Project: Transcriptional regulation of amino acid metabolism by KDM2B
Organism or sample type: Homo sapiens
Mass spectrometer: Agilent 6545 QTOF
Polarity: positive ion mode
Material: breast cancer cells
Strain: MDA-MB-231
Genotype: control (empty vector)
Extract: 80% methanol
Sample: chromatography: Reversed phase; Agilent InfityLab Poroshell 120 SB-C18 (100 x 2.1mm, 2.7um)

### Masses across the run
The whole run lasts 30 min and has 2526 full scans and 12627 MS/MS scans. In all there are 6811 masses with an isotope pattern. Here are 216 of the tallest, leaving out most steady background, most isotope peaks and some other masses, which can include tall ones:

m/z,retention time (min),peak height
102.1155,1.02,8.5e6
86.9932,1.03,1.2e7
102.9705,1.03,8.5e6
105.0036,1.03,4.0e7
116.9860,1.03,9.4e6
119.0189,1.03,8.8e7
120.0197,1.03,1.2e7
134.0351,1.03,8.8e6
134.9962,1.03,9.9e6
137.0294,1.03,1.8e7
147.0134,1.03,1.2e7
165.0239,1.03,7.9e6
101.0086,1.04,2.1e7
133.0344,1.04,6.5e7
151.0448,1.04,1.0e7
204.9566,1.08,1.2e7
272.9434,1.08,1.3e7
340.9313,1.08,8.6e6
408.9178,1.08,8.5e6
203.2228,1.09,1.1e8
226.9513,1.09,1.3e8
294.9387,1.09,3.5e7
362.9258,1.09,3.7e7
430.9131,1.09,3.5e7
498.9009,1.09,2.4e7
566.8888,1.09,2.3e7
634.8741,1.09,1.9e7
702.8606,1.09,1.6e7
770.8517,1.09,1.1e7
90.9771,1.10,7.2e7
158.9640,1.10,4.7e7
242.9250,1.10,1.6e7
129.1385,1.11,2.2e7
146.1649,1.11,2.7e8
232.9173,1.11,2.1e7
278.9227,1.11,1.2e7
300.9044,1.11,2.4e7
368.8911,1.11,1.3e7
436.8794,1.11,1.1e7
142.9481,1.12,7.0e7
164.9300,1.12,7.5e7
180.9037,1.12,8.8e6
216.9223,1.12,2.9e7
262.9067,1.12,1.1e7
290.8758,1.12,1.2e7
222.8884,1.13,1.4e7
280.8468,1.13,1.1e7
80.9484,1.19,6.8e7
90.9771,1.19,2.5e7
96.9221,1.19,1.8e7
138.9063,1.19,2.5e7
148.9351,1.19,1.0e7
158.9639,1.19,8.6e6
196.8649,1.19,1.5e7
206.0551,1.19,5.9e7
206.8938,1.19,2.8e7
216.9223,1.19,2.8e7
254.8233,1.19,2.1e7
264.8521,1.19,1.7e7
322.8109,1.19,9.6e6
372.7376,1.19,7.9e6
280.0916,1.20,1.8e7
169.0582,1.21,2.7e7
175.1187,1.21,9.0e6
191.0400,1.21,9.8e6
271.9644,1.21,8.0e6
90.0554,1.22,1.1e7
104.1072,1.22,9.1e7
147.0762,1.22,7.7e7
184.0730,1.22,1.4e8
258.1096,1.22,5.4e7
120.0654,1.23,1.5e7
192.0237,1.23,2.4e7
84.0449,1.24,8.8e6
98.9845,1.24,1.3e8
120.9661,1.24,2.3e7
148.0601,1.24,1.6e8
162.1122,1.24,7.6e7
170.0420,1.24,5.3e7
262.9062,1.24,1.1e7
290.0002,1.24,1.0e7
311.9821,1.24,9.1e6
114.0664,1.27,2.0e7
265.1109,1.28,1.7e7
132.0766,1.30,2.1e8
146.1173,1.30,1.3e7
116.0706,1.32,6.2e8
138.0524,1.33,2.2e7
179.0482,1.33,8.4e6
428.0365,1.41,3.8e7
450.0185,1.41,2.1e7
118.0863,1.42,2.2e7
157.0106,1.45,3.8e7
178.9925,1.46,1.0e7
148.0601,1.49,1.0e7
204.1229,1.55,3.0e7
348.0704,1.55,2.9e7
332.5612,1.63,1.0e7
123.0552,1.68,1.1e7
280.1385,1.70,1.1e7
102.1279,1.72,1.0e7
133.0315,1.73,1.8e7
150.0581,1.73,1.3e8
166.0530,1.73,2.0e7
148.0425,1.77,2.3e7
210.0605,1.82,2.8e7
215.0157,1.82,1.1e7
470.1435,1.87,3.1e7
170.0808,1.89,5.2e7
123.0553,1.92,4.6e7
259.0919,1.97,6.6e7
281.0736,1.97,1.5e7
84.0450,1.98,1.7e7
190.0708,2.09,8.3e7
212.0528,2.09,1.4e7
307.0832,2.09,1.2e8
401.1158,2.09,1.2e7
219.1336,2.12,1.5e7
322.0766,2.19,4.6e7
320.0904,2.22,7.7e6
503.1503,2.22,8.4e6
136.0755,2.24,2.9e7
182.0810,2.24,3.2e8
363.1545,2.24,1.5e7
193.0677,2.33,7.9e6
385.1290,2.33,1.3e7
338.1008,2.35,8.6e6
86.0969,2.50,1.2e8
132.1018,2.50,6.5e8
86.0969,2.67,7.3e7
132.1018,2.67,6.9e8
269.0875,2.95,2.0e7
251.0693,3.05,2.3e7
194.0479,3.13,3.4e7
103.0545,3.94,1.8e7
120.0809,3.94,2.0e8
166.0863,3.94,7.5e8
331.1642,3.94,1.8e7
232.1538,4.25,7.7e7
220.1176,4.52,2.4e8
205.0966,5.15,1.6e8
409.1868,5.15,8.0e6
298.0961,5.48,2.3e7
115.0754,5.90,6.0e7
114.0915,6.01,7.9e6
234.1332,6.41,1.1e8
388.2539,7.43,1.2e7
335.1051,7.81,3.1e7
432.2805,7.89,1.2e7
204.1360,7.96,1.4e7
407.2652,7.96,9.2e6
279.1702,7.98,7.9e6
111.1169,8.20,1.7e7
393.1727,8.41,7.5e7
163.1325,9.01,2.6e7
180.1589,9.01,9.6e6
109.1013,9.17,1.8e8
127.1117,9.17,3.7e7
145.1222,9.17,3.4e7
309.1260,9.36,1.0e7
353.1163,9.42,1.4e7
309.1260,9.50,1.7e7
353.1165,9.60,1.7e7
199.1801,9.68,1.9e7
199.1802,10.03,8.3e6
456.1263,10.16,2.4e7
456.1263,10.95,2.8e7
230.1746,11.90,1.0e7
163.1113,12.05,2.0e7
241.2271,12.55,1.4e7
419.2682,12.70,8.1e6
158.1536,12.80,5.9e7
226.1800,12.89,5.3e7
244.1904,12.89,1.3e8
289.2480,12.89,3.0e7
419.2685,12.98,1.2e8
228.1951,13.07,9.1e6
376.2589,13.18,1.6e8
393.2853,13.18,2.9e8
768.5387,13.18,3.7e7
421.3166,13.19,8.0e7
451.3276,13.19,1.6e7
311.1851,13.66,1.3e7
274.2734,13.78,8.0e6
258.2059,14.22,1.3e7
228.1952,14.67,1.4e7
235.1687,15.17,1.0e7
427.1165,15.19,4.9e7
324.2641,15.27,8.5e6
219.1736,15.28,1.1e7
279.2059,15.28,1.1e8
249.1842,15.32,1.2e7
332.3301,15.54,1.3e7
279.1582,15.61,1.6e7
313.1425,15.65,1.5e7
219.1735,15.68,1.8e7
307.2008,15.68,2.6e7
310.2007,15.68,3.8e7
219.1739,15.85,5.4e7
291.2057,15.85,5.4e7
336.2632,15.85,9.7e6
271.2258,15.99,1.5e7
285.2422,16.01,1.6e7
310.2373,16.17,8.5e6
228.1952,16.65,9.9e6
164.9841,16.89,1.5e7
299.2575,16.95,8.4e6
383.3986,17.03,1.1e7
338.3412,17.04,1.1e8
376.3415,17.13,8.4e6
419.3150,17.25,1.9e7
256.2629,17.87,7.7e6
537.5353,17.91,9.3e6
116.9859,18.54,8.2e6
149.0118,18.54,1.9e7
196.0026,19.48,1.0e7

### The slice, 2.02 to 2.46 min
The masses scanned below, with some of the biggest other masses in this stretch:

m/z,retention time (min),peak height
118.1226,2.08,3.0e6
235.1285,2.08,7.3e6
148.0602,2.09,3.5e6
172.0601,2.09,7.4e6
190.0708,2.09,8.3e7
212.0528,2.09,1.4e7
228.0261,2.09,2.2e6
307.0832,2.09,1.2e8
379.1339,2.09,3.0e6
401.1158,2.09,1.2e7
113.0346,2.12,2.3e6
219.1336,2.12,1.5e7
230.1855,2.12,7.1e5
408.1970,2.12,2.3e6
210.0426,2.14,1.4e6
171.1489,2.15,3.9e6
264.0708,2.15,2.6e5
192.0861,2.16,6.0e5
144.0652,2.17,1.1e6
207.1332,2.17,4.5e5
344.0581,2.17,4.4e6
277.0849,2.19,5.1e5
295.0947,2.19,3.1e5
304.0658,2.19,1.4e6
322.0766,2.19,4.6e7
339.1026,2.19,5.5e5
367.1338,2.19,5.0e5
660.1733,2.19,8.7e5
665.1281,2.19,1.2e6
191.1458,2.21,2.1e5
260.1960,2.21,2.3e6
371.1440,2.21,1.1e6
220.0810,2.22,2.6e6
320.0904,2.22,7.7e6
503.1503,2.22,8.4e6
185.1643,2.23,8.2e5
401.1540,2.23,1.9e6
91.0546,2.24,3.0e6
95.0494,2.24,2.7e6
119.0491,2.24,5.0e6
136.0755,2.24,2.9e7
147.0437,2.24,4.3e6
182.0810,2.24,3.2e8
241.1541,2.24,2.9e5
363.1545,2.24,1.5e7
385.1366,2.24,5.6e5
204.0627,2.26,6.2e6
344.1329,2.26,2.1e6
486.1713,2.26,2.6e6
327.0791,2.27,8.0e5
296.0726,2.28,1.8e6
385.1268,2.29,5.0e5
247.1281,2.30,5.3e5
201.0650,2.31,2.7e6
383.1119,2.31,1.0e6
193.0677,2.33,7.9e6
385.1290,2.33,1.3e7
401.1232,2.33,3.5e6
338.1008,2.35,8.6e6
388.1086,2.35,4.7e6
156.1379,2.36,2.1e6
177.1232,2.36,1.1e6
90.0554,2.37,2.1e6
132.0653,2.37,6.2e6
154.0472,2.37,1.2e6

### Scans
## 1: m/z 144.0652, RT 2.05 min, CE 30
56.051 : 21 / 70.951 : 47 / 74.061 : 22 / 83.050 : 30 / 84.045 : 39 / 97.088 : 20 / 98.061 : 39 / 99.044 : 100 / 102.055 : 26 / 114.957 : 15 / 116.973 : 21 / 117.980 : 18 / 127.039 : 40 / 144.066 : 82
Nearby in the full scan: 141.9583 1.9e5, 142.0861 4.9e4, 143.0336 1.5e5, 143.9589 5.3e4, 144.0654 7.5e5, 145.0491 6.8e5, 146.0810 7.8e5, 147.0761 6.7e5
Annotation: The ion is C6H10NO3+.
Assigned peaks: 56.051: C3H6N+; 74.061: C3H8NO+; 83.050: C5H7O+; 84.045: C4H6NO+; 98.061: C5H8NO+; 99.044: C5H7O2+; 102.055: C4H8NO2+; 127.039: C6H7O3+; 144.066: C6H10NO3+ (precursor)

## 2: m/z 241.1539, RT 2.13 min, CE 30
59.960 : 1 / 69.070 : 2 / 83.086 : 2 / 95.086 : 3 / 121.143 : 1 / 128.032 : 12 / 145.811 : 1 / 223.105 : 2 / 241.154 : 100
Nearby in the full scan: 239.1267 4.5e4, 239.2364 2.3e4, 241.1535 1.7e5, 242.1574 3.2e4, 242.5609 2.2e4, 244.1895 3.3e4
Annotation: Tentative composition C12H21N2O3+. This scan alone may not settle the call.

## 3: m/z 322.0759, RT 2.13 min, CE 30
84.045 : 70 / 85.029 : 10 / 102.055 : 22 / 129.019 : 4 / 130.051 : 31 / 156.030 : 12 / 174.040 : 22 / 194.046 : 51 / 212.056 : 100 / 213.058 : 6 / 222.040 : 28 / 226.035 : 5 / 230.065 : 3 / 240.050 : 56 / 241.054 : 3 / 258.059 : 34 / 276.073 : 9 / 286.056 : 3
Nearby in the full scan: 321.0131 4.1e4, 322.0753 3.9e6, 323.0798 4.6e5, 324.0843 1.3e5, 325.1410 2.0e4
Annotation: The ion is C11H16NO10+. Class: Carboxylic acids and derivatives.
Assigned peaks: 84.045: C4H6NO+; 85.029: C4H5O2+; 102.055: C4H8NO2+; 130.051: C5H8NO3+; 156.030: C6H6NO4+; 174.040: C6H8NO5+; 194.046: C9H8NO4+; 212.056: C9H10NO5+; 222.040: C10H8NO5+; 226.035: C9H8NO6+; 276.073: C10H14NO8+

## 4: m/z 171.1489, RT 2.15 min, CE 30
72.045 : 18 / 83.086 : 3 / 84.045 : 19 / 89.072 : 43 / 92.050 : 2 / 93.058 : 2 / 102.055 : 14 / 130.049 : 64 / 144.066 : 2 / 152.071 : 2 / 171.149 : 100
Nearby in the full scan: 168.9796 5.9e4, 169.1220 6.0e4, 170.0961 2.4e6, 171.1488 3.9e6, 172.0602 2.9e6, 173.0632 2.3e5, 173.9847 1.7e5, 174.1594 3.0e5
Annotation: Likely formula C9H18N2O ([M+H]+, ion C9H19N2O+). This scan alone may not settle the call.
Assigned peaks: 72.045: C3H6NO+; 83.086: C6H11+; 84.045: C4H6NO+; 89.072: C3H9N2O+; 171.149: C9H19N2O+ (precursor)
Candidates for C9H18N2O [M+H]+, with the chance of each: 3-Cyclohexyl-1,1-dimethylurea, CN(C)C(=O)NC1CCCCC1: 13%; none of these: 87%

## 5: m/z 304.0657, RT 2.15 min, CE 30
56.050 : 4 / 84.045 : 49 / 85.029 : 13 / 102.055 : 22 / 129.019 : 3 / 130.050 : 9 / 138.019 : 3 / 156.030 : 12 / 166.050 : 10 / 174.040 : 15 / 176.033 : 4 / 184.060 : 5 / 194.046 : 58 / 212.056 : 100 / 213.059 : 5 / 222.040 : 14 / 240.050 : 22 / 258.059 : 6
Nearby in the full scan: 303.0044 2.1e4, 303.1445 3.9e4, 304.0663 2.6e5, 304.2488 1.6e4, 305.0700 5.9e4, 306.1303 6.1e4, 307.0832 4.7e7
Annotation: Comes out with scan 3, and the two masses fit one molecule, C11H15NO10, as [M+H]+ there and [M+H-H2O]+ here. That would make the ion C11H14NO9+.
Assigned peaks: 56.050: C3H6N+; 84.045: C4H6NO+; 85.029: C4H5O2+; 102.055: C4H8NO2+; 130.050: C5H8NO3+; 156.030: C6H6NO4+; 166.050: C8H8NO3+; 174.040: C6H8NO5+; 184.060: C8H10NO4+; 194.046: C9H8NO4+; 212.056: C9H10NO5+; 222.040: C10H8NO5+
Candidates, with the chance of each: O=C(O)CCC(C(=O)O)N1C(=O)CC(O)(CC(=O)O)C1=O as [M+H]+: 18%; O=C(O)CCC(NC(=O)CC(O)(CC(=O)O)C(=O)O)C(=O)O as [M+H-H2O]+: 7%; none of these: 75%

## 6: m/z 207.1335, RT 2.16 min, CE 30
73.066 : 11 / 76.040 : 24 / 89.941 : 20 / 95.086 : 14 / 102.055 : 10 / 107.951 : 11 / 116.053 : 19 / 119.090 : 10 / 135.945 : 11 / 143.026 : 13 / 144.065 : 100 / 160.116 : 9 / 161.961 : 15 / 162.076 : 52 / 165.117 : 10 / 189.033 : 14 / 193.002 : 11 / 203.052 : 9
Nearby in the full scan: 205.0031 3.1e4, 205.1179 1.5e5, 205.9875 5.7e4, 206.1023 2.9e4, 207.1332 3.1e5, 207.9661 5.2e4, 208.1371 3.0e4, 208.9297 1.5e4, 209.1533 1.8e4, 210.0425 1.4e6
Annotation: Likely formula C8H15NO4 ([M+NH4]+, ion C8H19N2O4+). Class: Carboxylic acids and derivatives.
Assigned peaks: 73.066: C4H9O+; 76.040: C2H6NO2+; 95.086: C7H11+; 102.055: C4H8NO2+; 144.065: C6H10NO3+; 162.076: C6H12NO4+

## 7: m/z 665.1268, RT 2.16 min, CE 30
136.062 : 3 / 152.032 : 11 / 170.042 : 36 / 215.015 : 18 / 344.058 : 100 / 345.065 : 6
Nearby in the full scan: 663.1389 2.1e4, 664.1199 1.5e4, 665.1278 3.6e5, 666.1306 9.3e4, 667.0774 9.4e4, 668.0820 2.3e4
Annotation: Appears at about the same time as scan 3, and together they fit one molecule, C11H15NO10, as [M+H]+ there and [2M+Na]+ here. So this ion is probably C22H30N2NaO20+.
Assigned peaks: 152.032: C5H7NNaO3+; 215.015: C3H7N2O9+

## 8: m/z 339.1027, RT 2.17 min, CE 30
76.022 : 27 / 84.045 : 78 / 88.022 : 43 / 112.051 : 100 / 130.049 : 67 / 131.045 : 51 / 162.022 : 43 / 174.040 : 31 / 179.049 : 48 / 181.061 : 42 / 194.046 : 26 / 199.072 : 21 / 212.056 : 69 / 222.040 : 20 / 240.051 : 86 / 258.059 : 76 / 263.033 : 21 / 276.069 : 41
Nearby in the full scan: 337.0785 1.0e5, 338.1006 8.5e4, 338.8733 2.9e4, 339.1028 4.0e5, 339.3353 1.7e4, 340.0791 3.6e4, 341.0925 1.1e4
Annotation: Elutes with scan 3, and the two masses fit one molecule, C11H15NO10, as [M+H]+ there and [M+NH4]+ here. The ion is then C11H19N2O10+.
Assigned peaks: 84.045: C4H6NO+; 130.049: C5H8NO3+; 131.045: C4H7N2O3+; 174.040: C6H8NO5+; 181.061: C8H9N2O3+; 194.046: C9H8NO4+; 199.072: C8H11N2O4+; 212.056: C9H10NO5+; 222.040: C10H8NO5+; 240.051: C10H10NO6+

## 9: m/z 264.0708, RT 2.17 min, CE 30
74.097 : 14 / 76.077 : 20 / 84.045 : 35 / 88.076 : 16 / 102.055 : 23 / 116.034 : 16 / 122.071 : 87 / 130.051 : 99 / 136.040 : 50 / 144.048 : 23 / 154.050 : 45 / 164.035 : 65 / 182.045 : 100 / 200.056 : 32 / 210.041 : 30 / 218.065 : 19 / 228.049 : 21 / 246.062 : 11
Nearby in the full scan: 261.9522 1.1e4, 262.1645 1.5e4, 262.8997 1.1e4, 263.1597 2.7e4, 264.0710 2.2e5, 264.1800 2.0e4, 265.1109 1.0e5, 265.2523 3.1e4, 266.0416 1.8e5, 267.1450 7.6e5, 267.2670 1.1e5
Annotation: Likely formula C9H13NO8 ([M+H]+, ion C9H14NO8+). Class: Carboxylic acids and derivatives.
Assigned peaks: 76.077: C3H10NO+; 84.045: C4H6NO+; 88.076: C4H10NO+; 102.055: C4H8NO2+; 116.034: C4H6NO3+; 130.051: C5H8NO3+; 136.040: C7H6NO2+; 154.050: C7H8NO3+; 164.035: C8H6NO3+; 182.045: C8H8NO4+; 200.056: C8H10NO5+; 210.041: C9H8NO5+; 246.062: C9H12NO7+

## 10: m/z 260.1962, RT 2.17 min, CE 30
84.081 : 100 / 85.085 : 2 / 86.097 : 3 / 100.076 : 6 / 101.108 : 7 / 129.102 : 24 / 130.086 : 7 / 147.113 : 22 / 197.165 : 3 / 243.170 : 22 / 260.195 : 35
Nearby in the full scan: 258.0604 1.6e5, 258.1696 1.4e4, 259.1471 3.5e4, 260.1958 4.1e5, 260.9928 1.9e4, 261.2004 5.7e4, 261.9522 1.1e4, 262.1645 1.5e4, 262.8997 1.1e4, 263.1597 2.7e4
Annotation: H-Lys-Leu-OH, C12H25N3O3, [M+H]+, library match (level 2). SMILES CC(C)CC(NC(=O)C(N)CCCCN)C(=O)O The spectrum does not separate it from Lysyl-Isoleucine (CCC(C)C(NC(=O)C(N)CCCCN)C(=O)O). Compound class: Carboxylic acids and derivatives.
Assigned peaks: 84.081: C5H10N+; 86.097: C5H12N+; 101.108: C5H13N2+; 129.102: C6H13N2O+; 130.086: C6H12NO2+; 147.113: C6H15N2O2+; 197.165: C11H21N2O+; 243.170: C12H23N2O3+; 260.195: C12H26N3O3+ (precursor)

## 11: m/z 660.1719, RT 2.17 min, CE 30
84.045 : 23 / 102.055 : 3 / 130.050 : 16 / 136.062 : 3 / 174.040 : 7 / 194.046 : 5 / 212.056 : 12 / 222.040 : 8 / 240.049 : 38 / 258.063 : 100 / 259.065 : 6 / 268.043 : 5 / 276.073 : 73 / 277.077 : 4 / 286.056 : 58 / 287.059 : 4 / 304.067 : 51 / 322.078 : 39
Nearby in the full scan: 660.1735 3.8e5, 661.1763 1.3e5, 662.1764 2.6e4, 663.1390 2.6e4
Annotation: Appears at about the same time as scan 3, and together they fit one molecule, C11H15NO10, as [M+H]+ there and [2M+NH4]+ here. So this ion is probably C22H34N3O20+.
Assigned peaks: 84.045: C4H6NO+; 130.050: C5H8NO3+; 174.040: C6H8NO5+; 194.046: C9H8NO4+; 212.056: C9H10NO5+; 222.040: C10H8NO5+; 276.073: C10H14NO8+; 286.056: C11H12NO8+; 304.067: C11H14NO9+; 322.078: C11H16NO10+

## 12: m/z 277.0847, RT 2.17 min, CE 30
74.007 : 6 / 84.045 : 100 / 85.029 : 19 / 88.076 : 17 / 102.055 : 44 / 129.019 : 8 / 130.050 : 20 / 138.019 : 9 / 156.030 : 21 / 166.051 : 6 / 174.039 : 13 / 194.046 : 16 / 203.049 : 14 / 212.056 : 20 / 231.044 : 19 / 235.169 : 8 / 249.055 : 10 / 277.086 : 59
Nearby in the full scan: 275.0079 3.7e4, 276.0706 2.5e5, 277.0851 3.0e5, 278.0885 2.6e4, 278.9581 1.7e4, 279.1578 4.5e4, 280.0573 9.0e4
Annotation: The ion is C10H17N2O5S+. This ion alone may not settle the call.
Assigned peaks: 74.007: C2H4NS+; 84.045: C4H6NO+; 85.029: C4H5O2+; 88.076: C4H10NO+; 102.055: C4H8NO2+; 129.019: C5H5O4+; 130.050: C5H8NO3+; 138.019: C6H4NO3+; 156.030: C6H6NO4+; 166.051: C8H8NO3+; 174.039: C6H8NO5+; 194.046: C9H8NO4+; 203.049: C7H11N2O3S+; 212.056: C9H10NO5+; 231.044: C8H11N2O4S+; 249.055: C8H13N2O5S+; 277.086: C10H17N2O5S+ (precursor)

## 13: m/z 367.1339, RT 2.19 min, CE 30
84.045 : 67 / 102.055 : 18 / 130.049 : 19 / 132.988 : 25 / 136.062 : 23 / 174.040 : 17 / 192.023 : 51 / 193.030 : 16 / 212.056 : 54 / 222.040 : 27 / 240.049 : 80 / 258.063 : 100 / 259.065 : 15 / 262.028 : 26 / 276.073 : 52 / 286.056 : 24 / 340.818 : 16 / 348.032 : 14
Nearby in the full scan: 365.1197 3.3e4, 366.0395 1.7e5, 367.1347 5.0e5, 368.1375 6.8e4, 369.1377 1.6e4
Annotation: Neutral losses: C3H9NO2 to 276.073. By mass alone: 136.062 C5H6N5+, 102.055 C4H8NO2+. Possible markers: 136.062 (protonated adenine).

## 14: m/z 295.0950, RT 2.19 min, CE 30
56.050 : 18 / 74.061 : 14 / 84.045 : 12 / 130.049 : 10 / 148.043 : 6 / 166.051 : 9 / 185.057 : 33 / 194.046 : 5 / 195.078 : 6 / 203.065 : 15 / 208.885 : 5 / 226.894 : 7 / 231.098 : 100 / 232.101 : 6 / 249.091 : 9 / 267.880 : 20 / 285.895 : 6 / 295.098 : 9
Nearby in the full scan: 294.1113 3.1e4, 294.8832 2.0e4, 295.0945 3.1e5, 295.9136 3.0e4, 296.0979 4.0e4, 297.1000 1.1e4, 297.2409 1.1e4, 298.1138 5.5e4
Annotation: Likely formula C10H18N2O6S ([M+H]+, ion C10H19N2O6S+). Class: Carboxylic acids and derivatives.
Assigned peaks: 56.050: C3H6N+; 74.061: C3H8NO+; 84.045: C4H6NO+; 130.049: C5H8NO3+; 148.043: C5H10NO2S+; 166.051: C8H8NO3+; 185.057: C7H9N2O4+; 194.046: C9H8NO4+; 231.098: C9H15N2O5+; 249.091: C9H17N2O4S+; 295.098: C10H19N2O6S+ (precursor)

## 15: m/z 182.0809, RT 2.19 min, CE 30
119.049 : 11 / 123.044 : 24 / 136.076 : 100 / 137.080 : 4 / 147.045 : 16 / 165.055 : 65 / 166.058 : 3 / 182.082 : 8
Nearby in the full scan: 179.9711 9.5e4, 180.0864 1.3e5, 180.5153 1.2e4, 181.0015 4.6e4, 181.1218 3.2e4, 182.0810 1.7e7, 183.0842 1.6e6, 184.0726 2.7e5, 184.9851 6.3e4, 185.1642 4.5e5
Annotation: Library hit: Tyrosine; C9H11NO3; [M+H]+; NC(Cc1ccc(O)cc1)C(=O)O. Regioisomers cannot be ruled out by MS2. Belongs to Organic acids and derivatives > Carboxylic acids and derivatives.
Assigned peaks: 119.049: C8H7O+; 123.044: C7H7O2+; 136.076: C8H10NO+; 147.045: C9H7O2+; 165.055: C9H9O3+; 182.082: C9H12NO3+ (precursor)

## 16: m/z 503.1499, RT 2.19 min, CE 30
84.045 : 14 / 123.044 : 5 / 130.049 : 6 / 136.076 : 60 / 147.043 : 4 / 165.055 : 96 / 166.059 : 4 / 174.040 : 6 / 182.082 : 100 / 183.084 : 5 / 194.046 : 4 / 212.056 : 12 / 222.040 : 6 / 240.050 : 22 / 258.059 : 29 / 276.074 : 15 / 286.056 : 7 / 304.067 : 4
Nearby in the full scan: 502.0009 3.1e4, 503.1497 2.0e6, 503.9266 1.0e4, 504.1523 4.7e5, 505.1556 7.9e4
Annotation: Tentative composition C20H27N2O13+.
Assigned peaks: 84.045: C4H6NO+; 123.044: C7H7O2+; 130.049: C5H8NO3+; 136.076: C8H10NO+; 165.055: C9H9O3+; 174.040: C6H8NO5+; 182.082: C9H12NO3+; 212.056: C9H10NO5+; 222.040: C10H8NO5+; 286.056: C11H12NO8+
Candidates for C20H26N2O13 [M+H]+, with the chance of each: O=C(O)CCC(NC(=O)C(O)C(O)C(O)C(O)C(=O)O)C(=O)NC(Cc1ccc(O)cc1)C(=O)O (in silico): 13%; none of these: 87%

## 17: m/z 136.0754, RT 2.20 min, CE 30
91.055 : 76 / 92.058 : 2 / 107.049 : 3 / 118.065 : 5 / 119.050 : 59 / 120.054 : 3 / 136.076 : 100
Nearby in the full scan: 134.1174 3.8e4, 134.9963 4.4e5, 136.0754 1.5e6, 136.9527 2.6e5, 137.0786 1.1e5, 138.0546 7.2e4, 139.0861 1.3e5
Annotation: Elutes with scan 15, which has this ion among its fragments, so it may be a piece formed before the scan. From this scan alone: The ion is C8H10NO+. Possibly formed in the source.
Assigned peaks: 91.055: C7H7+; 118.065: C8H8N+; 119.050: C8H7O+; 136.076: C8H10NO+ (precursor)

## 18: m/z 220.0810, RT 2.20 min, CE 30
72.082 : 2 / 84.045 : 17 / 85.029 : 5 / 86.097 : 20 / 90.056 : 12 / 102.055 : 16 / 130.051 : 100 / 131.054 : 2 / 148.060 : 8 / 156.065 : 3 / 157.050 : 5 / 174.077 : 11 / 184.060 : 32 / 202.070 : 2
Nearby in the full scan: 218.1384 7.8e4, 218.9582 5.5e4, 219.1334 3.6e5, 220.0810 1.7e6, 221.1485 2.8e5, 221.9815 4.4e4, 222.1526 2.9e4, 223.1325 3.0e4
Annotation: Likely formula C8H13NO6 ([M+H]+, ion C8H14NO6+). Class: Carboxylic acids and derivatives.
Assigned peaks: 84.045: C4H6NO+; 85.029: C4H5O2+; 86.097: C5H12N+; 90.056: C3H8NO2+; 102.055: C4H8NO2+; 130.051: C5H8NO3+; 157.050: C7H9O4+; 174.077: C7H12NO4+; 184.060: C8H10NO4+
Candidates for C8H13NO6 [M+H]+, with the chance of each: N-lactoylglutamic acid, CC(O)C(=O)NC(CCC(=O)O)C(=O)O: 49%; none of these: 51%

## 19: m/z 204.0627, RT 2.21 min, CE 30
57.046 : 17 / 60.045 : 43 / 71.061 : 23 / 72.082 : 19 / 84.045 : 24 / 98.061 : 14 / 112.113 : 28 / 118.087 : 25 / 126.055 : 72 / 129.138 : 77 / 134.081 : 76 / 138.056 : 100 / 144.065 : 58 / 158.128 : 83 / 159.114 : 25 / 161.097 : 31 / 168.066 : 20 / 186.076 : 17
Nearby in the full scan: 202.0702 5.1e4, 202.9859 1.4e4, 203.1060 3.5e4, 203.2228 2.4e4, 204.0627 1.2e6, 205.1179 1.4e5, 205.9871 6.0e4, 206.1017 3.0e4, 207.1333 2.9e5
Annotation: Appears at about the same time as scan 15, and together they fit one molecule, C9H11NO3, as [M+H]+ there and [M+Na]+ here. So this ion is probably C9H11NNaO3+.

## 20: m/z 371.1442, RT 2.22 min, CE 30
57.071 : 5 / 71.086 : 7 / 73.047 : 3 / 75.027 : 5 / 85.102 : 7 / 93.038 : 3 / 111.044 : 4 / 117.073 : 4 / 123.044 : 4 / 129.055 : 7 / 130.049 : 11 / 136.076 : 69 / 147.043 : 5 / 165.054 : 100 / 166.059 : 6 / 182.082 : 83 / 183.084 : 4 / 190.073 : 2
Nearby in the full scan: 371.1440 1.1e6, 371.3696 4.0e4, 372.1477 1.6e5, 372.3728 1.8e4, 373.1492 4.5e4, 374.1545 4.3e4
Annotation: By mass alone: 136.076 C8H10NO+, 129.055 C6H9O3+, 85.102 C6H13+, 71.086 C5H11+. Possible markers: 136.076 (tyrosine immonium).

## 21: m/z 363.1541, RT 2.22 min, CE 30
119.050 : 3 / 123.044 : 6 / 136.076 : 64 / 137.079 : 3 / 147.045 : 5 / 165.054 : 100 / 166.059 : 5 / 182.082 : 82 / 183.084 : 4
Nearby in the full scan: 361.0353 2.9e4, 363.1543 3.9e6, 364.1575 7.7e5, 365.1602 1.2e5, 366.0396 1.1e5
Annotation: Comes out with scan 15, and the two masses fit one molecule, C9H11NO3, as [M+H]+ there and [2M+H]+ here. The ion is then C18H23N2O6+.
Assigned peaks: 123.044: C7H7O2+; 136.076: C8H10NO+; 147.045: C9H7O2+; 165.054: C9H9O3+; 182.082: C9H12NO3+

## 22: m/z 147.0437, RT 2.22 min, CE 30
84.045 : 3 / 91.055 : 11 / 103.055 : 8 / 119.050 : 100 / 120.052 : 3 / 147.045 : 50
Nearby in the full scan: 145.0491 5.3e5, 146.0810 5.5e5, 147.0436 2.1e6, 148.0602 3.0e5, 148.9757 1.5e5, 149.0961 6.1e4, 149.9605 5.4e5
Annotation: The ion is C9H7O2+. Possibly formed in the source.
Assigned peaks: 91.055: C7H7+; 103.055: C8H7+; 119.050: C8H7O+; 147.045: C9H7O2+ (precursor)

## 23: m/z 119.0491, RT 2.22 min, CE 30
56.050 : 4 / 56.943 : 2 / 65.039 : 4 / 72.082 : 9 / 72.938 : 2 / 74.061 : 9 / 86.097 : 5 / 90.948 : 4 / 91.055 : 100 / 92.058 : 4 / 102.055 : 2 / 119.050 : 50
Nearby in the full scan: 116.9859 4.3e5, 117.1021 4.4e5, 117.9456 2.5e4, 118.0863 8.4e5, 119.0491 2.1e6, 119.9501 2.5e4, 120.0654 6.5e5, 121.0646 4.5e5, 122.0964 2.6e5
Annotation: Elutes with scan 15, which has this ion among its fragments, so it may be a piece formed before the scan. Going by this scan only: Tentative composition C8H7O+.
Assigned peaks: 91.055: C7H7+; 119.050: C8H7O+ (precursor)

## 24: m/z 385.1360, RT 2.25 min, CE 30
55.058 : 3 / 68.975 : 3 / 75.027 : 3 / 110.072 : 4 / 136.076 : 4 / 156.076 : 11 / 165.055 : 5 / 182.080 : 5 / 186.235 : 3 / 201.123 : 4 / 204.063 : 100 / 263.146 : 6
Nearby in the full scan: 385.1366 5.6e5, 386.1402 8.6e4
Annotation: Appears at about the same time as scan 15, and the two masses fit one molecule, C9H11NO3, as [M+H]+ there and [2M+Na]+ here. The ion is then C18H22N2NaO6+.
Assigned peaks: 165.055: C9H9O3+; 182.080: C7H13NNaO3+

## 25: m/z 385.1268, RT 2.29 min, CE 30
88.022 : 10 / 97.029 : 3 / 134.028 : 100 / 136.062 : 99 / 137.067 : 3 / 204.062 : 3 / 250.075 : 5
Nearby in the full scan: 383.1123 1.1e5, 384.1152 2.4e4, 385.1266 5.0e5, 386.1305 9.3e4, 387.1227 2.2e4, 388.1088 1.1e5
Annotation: C14H20N6O5S, seen as [M+H]+. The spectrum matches S-adenosylhomocysteine, Nc1ncnc2c1ncn2C1OC(CSCCC(N)C(=O)O)C(O)C1O (MSI level 2). Isomers are not excluded. Compound class: Nucleosides, nucleotides, and analogues > 5-deoxyribonucleosides.
Assigned peaks: 88.022: C3H6NS+; 97.029: C5H5O2+; 134.028: C4H8NO2S+; 136.062: C5H6N5+ protonated adenine; 250.075: C9H16NO5S+

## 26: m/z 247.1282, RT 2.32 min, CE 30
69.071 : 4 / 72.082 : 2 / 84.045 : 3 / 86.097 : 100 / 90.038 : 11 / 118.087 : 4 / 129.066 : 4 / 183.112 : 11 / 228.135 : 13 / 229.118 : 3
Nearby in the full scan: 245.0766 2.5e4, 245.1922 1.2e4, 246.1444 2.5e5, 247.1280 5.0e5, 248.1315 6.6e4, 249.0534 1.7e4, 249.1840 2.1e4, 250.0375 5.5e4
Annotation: Likely formula C10H18N2O5 ([M+H]+, ion C10H19N2O5+). Class: Carboxylic acids and derivatives.
Assigned peaks: 69.071: C5H9+; 86.097: C5H12N+
Candidates for C10H18N2O5 [M+H]+, with the chance of each: Ile-Asp, CCC(C)C(N)C(=O)NC(CC(=O)O)C(=O)O: 14%; Leu-Asp, CC(C)CC(N)C(=O)NC(CC(=O)O)C(=O)O: 12%; Asp-Ile, CCC(C)C(NC(=O)C(N)CC(=O)O)C(=O)O: 3%; none of these: 71%

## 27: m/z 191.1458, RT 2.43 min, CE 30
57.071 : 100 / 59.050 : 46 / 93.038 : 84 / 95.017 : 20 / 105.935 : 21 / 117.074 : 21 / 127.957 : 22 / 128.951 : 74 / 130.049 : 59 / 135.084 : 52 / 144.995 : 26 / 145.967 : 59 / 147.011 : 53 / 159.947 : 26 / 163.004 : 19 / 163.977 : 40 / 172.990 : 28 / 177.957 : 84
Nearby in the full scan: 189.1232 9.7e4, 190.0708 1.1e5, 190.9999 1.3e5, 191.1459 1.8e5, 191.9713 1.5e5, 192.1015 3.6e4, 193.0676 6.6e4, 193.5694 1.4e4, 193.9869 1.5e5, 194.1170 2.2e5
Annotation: Neutral losses: C4H8 to 135.084.

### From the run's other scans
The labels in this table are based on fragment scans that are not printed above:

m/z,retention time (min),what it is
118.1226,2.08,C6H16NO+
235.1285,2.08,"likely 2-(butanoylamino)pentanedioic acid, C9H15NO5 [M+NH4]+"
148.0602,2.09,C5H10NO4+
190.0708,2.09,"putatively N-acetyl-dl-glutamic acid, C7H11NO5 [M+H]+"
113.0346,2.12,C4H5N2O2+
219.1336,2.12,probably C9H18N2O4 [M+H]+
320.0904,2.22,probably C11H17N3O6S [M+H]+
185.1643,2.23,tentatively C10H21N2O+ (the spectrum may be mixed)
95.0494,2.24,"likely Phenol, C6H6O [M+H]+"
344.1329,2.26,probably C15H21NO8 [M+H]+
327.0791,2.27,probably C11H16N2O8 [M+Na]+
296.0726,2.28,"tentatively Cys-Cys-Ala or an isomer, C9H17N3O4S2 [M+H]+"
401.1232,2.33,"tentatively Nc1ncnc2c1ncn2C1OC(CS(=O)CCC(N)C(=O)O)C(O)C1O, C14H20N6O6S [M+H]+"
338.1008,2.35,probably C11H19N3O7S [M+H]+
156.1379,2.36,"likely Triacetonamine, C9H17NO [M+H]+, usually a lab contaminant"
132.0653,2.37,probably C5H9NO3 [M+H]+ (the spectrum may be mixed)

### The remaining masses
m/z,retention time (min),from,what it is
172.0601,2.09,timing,probably [M+H-H2O]+ of the molecule that gives 190.0708 (putatively N-acetyl-dl-glutamic acid)
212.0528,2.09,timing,probably [M+Na]+ of the molecule that gives 190.0708 (putatively N-acetyl-dl-glutamic acid)
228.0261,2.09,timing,probably [M+K]+ of the molecule that gives 190.0708 (putatively N-acetyl-dl-glutamic acid)
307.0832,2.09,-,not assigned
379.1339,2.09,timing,probably [2M+H]+ of the molecule that gives 190.0708 (putatively N-acetyl-dl-glutamic acid)
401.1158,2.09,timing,probably [2M+Na]+ of the molecule that gives 190.0708 (putatively N-acetyl-dl-glutamic acid)
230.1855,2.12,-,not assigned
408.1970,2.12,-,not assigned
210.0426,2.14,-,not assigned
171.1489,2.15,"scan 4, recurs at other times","probably C9H18N2O [M+H]+ (perhaps background, or a peak's tail)"
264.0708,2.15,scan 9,probably C9H13NO8 [M+H]+
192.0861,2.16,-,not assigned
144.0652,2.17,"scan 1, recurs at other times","C6H10NO3+ (perhaps background, or a peak's tail)"
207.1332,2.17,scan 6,probably C8H15NO4 [M+NH4]+
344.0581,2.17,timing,probably [M+Na]+ of the molecule that gives 339.1026 (tentatively C11H15NO10)
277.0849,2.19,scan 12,probably C10H17N2O5S+
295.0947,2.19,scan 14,probably C10H18N2O6S [M+H]+
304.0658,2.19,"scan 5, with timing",probably [M+H-H2O]+ of the molecule that gives 660.1733 (C11H15NO10)
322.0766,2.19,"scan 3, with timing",probably [M+H]+ of the molecule that gives 660.1733 (C11H15NO10)
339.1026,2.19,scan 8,"tentatively C11H19N2O10+, which with 344.0581 fits [M+NH4]+ of C11H15NO10"
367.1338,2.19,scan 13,not assigned
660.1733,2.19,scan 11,probably C11H15NO10 [2M+NH4]+
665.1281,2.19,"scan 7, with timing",probably [2M+Na]+ of the molecule that gives 660.1733 (C11H15NO10)
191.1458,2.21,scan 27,not assigned
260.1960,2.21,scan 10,"putatively H-Lys-Leu-OH or an isomer, C12H25N3O3 [M+H]+"
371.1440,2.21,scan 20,not assigned
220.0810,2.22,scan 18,probably C8H13NO6 [M+H]+
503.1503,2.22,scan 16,tentatively C20H27N2O13+
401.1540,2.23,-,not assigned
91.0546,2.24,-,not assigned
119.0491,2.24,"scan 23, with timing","C8H7O+, probably an in-source fragment of the molecule that gives 182.0810 (putatively Tyrosine)"
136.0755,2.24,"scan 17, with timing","C8H10NO+, probably an in-source fragment of the molecule that gives 182.0810 (putatively Tyrosine)"
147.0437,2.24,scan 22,C9H7O2+
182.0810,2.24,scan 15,"putatively Tyrosine, C9H11NO3 [M+H]+"
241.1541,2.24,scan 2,tentatively C12H21N2O3+
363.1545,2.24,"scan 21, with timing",probably [2M+H]+ of the molecule that gives 182.0810 (putatively Tyrosine)
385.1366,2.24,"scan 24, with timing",probably [2M+Na]+ of the molecule that gives 182.0810 (putatively Tyrosine)
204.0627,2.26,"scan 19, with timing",probably [M+Na]+ of the molecule that gives 182.0810 (putatively Tyrosine)
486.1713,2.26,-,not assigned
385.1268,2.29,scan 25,"putatively S-adenosylhomocysteine, C14H20N6O5S [M+H]+"
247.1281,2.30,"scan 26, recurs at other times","probably C10H18N2O5 [M+H]+ (perhaps background, or a peak's tail)"
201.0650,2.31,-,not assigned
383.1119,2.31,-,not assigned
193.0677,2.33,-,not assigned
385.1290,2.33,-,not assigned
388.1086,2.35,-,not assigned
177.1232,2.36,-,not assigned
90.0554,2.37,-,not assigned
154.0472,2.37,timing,probably [M+Na]+ of the molecule that gives 132.0653 (C5H9NO3)

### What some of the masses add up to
- At 2.09 min, 6 masses probably come from one molecule, putatively N-acetyl-dl-glutamic acid (C7H11NO5): 190.0708 [M+H]+, 212.0528 [M+Na]+, 228.0261 [M+K]+, 172.0601 [M+H-H2O]+, 379.1339 [2M+H]+ and 401.1158 [2M+Na]+.
- At 2.19 min, 4 masses probably come from one molecule, C11H15NO10: 660.1733 [2M+NH4]+, 322.0766 [M+H]+, 304.0658 [M+H-H2O]+ and 665.1281 [2M+Na]+.
- At 2.19 min, 2 masses probably come from one molecule, C11H15NO10: 339.1026 [M+NH4]+ and 344.0581 [M+Na]+.
- At 2.24 min, 6 masses probably come from one molecule, putatively Tyrosine (C9H11NO3): 182.0810 [M+H]+, 204.0627 [M+Na]+, 363.1545 [2M+H]+, 385.1366 [2M+Na]+, 119.0491 fragment and 136.0755 fragment.
- At 2.37 min, 2 masses probably come from one molecule, C5H9NO3: 132.0653 [M+H]+ and 154.0472 [M+Na]+.